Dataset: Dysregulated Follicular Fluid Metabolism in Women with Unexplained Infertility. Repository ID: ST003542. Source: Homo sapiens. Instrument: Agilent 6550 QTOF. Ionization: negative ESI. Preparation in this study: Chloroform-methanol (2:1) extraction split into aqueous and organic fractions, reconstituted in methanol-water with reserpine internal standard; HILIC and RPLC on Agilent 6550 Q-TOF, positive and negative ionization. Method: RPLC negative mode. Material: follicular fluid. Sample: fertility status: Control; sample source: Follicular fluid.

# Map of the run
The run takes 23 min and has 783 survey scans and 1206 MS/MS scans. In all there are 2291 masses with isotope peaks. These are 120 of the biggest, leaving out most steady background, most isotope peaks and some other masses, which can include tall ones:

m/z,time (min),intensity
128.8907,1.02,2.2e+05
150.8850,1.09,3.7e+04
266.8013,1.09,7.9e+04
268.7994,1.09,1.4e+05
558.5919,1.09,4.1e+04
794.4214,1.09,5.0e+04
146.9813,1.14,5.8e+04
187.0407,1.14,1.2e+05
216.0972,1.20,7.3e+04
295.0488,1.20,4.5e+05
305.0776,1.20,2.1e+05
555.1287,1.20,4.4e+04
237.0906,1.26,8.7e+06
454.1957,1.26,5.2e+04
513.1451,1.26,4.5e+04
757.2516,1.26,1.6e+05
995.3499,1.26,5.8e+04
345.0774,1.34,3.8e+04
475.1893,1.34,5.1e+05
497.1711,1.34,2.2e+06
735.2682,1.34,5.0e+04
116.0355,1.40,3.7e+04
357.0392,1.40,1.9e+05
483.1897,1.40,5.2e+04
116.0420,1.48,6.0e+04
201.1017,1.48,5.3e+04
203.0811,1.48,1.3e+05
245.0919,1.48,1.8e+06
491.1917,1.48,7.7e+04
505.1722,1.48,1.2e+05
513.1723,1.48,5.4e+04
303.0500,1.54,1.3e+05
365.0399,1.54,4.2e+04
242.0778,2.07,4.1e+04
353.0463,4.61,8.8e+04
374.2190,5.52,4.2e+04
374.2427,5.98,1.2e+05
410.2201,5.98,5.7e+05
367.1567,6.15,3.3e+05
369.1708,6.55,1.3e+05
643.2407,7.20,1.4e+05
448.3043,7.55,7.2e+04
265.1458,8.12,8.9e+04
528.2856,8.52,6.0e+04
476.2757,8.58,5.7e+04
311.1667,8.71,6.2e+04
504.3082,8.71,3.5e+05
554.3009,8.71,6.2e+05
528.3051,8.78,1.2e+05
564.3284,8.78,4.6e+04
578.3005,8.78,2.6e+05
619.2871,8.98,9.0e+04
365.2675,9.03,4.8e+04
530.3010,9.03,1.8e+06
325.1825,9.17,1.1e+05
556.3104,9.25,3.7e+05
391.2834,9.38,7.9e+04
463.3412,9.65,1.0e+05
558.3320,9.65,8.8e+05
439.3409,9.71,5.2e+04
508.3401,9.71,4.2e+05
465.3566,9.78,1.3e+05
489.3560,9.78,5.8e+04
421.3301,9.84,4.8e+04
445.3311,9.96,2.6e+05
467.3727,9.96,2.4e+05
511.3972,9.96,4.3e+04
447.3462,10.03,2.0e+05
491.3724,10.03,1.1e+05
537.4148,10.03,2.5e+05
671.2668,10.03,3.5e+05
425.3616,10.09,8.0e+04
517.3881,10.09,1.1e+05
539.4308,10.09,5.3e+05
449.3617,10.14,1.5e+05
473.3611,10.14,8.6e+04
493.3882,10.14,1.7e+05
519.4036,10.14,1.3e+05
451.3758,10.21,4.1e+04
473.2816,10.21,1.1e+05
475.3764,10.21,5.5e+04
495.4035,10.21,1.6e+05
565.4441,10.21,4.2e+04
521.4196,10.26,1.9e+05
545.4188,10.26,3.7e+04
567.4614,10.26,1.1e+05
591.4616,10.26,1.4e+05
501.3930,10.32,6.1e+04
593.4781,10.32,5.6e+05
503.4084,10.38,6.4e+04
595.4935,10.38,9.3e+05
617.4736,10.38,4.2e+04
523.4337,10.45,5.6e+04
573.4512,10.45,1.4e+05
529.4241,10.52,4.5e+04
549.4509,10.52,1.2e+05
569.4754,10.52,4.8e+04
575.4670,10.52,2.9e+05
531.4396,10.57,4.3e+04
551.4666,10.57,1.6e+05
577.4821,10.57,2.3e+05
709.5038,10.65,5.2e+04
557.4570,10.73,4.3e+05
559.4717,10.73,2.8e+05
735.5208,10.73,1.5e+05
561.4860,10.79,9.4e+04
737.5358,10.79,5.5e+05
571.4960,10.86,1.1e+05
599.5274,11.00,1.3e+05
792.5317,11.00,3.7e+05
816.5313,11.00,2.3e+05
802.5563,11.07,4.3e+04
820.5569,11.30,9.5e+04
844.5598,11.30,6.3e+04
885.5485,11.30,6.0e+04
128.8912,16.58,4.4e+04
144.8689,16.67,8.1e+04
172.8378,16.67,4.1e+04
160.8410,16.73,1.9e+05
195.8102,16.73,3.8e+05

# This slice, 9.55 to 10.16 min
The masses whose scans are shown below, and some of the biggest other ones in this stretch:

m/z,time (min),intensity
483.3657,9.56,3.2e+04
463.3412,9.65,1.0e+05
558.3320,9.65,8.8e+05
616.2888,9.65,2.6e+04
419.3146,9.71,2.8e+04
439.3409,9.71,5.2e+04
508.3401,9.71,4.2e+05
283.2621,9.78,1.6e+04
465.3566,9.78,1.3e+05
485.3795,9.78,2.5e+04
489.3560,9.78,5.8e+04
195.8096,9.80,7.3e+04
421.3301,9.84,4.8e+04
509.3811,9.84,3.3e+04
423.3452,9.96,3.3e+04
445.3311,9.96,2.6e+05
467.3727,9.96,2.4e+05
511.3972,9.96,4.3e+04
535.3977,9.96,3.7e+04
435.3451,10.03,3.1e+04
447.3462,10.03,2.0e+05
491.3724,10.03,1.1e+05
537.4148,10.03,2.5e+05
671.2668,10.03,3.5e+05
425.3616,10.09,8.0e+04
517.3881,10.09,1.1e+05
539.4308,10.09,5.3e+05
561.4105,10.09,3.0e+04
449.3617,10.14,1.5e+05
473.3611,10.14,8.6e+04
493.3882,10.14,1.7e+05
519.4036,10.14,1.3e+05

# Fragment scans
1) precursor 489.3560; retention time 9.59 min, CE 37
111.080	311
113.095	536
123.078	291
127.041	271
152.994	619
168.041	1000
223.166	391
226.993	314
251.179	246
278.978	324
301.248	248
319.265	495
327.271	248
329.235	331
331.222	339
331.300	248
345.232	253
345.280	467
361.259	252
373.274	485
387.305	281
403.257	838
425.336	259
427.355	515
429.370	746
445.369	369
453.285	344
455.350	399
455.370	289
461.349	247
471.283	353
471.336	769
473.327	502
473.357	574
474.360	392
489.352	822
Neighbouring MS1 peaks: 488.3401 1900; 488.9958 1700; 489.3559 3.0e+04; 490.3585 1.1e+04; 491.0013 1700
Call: Tentative composition C30H49O5-. This scan alone may not settle the call. Much of the strong signal is not assigned to this ion.

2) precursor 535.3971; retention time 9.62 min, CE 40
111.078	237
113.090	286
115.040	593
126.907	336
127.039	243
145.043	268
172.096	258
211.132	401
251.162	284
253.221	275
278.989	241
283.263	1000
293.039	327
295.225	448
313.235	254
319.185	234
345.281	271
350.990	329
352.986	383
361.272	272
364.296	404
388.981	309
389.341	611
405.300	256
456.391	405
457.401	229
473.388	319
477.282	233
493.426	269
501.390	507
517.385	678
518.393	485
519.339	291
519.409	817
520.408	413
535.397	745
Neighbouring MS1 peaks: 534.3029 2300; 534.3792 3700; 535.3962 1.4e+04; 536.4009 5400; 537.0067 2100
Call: Fragment formulas: 517.385 C32H53O5-, 389.341 C26H45O2-, 283.263 C18H35O2-, 115.040 C5H7O3-. Tentative composition C32H55O6-.

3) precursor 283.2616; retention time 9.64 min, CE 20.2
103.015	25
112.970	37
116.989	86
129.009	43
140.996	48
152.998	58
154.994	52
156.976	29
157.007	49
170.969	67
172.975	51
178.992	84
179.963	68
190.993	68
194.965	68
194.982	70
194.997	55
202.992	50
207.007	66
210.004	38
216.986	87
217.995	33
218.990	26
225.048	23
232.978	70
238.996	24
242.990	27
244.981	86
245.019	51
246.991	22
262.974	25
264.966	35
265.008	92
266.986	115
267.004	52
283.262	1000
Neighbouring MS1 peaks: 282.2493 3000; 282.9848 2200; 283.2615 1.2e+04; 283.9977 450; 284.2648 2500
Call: Tentative composition C18H35O2-.

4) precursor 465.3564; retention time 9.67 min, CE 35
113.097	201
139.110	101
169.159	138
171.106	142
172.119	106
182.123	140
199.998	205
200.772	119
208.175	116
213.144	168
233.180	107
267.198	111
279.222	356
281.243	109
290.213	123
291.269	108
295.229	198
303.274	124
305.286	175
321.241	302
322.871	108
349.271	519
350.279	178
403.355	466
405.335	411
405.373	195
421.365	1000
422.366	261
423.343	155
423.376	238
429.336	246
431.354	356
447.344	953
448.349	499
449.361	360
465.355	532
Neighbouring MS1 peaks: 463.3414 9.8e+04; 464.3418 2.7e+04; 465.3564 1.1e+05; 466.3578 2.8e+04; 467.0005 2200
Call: Assigned ions: 447.344 C28H47O4-, 421.365 C27H49O3-. Tentative composition C28H49O5-. Confidence 0.82.

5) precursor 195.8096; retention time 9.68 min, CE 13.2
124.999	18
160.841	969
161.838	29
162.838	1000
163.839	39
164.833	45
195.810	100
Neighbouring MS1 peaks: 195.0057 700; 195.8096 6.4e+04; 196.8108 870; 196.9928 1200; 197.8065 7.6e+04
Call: Reads as inorganic or metal-containing ion. Confidence 0.80.

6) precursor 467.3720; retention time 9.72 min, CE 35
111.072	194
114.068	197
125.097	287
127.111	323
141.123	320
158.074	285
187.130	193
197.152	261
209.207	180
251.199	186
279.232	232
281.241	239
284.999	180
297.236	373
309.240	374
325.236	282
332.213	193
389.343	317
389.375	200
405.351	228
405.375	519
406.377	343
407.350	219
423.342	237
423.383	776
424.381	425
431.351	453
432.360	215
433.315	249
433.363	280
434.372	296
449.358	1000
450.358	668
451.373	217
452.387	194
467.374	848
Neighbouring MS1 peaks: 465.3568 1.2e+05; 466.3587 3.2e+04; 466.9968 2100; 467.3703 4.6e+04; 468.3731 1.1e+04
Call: Losses from the precursor: 2 H2O to 431.351, CO2 to 423.383, C2H4O2 to 407.350. Fragments with one fitting formula: 125.097 C8H13O-.

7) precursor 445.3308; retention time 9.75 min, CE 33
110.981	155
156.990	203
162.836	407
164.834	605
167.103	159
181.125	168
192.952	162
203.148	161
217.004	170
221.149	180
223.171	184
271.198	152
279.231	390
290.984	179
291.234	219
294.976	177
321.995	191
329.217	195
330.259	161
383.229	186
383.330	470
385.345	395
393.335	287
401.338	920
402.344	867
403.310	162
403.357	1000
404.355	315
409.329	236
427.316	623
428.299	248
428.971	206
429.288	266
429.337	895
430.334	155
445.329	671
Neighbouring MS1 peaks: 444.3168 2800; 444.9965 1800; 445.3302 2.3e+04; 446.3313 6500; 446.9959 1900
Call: Tentative composition C28H45O4-. This scan alone may not settle the call. Much of the strong signal is not assigned to this ion.

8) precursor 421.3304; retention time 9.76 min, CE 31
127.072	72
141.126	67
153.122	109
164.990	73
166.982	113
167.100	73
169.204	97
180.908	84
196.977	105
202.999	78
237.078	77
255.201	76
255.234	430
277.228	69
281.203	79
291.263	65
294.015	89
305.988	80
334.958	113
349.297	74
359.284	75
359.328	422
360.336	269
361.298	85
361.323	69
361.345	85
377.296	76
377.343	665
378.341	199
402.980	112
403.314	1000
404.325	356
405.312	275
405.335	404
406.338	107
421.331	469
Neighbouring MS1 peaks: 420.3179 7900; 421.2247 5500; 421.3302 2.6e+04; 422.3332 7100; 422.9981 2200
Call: Tentative composition C26H45O4-.

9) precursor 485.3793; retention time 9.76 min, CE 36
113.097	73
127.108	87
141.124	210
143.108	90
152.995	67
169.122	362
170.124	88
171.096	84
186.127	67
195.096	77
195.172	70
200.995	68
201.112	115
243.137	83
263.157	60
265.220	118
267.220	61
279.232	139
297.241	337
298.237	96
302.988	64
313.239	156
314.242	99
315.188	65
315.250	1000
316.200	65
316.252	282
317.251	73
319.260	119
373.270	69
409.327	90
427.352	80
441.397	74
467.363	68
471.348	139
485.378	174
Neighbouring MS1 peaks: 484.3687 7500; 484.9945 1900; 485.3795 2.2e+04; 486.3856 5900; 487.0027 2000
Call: Tentative composition C28H53O6-. Another ion of the same compound would help confirm this. Confidence 0.70.

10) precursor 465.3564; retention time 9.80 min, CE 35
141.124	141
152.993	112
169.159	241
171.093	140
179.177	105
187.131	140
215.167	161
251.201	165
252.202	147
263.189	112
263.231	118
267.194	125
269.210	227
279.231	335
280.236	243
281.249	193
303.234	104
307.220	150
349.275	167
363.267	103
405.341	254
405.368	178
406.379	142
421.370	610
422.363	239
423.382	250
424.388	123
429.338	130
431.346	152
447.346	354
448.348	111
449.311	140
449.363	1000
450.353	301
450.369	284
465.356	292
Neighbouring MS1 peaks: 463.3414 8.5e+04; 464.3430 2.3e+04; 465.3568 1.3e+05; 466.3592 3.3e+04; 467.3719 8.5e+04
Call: Tentative composition C28H49O5-.

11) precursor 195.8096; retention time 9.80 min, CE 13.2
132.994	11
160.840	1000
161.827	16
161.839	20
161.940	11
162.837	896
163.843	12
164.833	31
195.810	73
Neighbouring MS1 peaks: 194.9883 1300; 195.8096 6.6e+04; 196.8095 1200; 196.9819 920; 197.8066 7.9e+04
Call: Reads as inorganic or metal-containing ion. Confidence 0.80.

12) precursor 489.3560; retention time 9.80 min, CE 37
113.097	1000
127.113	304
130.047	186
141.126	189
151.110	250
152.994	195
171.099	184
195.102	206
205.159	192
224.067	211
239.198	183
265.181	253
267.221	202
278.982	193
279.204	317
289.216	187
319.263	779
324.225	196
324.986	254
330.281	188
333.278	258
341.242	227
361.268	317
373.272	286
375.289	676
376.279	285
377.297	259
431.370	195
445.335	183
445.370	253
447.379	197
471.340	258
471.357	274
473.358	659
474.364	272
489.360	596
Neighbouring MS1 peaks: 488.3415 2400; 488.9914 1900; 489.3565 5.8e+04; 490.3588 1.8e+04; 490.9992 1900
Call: Fragments with one fitting formula: 113.097 C7H13O-.

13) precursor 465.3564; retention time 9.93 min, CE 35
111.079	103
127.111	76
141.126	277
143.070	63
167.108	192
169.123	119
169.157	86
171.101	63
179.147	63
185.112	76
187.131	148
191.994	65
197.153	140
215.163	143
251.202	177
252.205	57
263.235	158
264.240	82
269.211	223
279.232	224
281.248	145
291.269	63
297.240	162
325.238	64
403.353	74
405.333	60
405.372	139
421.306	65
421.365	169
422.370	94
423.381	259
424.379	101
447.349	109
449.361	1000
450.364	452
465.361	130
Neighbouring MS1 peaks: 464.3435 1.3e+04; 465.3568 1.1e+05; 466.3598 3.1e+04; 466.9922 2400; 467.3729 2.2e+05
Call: Losses from the precursor: CO2 to 421.365. Fragments with one fitting formula: 169.123 C10H17O2-.

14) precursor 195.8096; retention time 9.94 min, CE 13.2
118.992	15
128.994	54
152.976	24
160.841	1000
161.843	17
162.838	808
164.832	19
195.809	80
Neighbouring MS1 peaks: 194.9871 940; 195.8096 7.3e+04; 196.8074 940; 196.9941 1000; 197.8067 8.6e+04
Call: Reads as inorganic or metal-containing ion. Confidence 0.80.

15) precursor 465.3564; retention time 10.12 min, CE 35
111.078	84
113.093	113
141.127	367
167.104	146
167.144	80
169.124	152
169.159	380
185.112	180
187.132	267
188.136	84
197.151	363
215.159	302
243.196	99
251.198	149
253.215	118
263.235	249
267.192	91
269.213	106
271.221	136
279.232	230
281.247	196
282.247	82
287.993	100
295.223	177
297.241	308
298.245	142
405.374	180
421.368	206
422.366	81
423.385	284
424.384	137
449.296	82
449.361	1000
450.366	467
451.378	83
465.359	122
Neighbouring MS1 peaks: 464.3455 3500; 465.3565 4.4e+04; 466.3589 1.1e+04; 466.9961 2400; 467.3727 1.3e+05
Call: Losses from the precursor: CO2 to 421.368. Fragments with one fitting formula: 169.159 C11H21O-.

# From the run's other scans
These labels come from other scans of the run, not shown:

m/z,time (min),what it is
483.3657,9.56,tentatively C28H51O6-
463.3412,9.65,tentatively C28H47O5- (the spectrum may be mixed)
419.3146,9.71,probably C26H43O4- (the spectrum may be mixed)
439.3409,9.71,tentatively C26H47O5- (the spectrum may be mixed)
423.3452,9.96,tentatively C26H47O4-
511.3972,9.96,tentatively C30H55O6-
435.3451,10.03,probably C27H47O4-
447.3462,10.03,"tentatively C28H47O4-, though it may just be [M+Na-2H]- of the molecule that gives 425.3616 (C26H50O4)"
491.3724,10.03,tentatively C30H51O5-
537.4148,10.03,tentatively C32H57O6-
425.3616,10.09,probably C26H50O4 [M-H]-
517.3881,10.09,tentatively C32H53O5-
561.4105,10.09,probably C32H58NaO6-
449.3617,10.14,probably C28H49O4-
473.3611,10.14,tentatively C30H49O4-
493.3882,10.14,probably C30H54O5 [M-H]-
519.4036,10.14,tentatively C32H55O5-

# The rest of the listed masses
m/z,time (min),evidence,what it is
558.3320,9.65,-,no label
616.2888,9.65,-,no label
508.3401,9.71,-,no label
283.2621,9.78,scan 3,tentatively C18H35O2-
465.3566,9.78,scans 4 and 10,tentatively C28H49O5-
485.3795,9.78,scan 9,tentatively C28H53O6-
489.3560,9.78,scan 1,tentatively C30H49O5- (the spectrum may be mixed)
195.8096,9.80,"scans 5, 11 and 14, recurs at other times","probably an inorganic or metal-containing ion (perhaps background, or a peak's tail)"
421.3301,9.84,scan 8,tentatively C26H45O4-
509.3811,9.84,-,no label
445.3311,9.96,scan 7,tentatively C28H45O4- (the spectrum may be mixed)
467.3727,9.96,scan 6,no label
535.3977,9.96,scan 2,tentatively C32H55O6-
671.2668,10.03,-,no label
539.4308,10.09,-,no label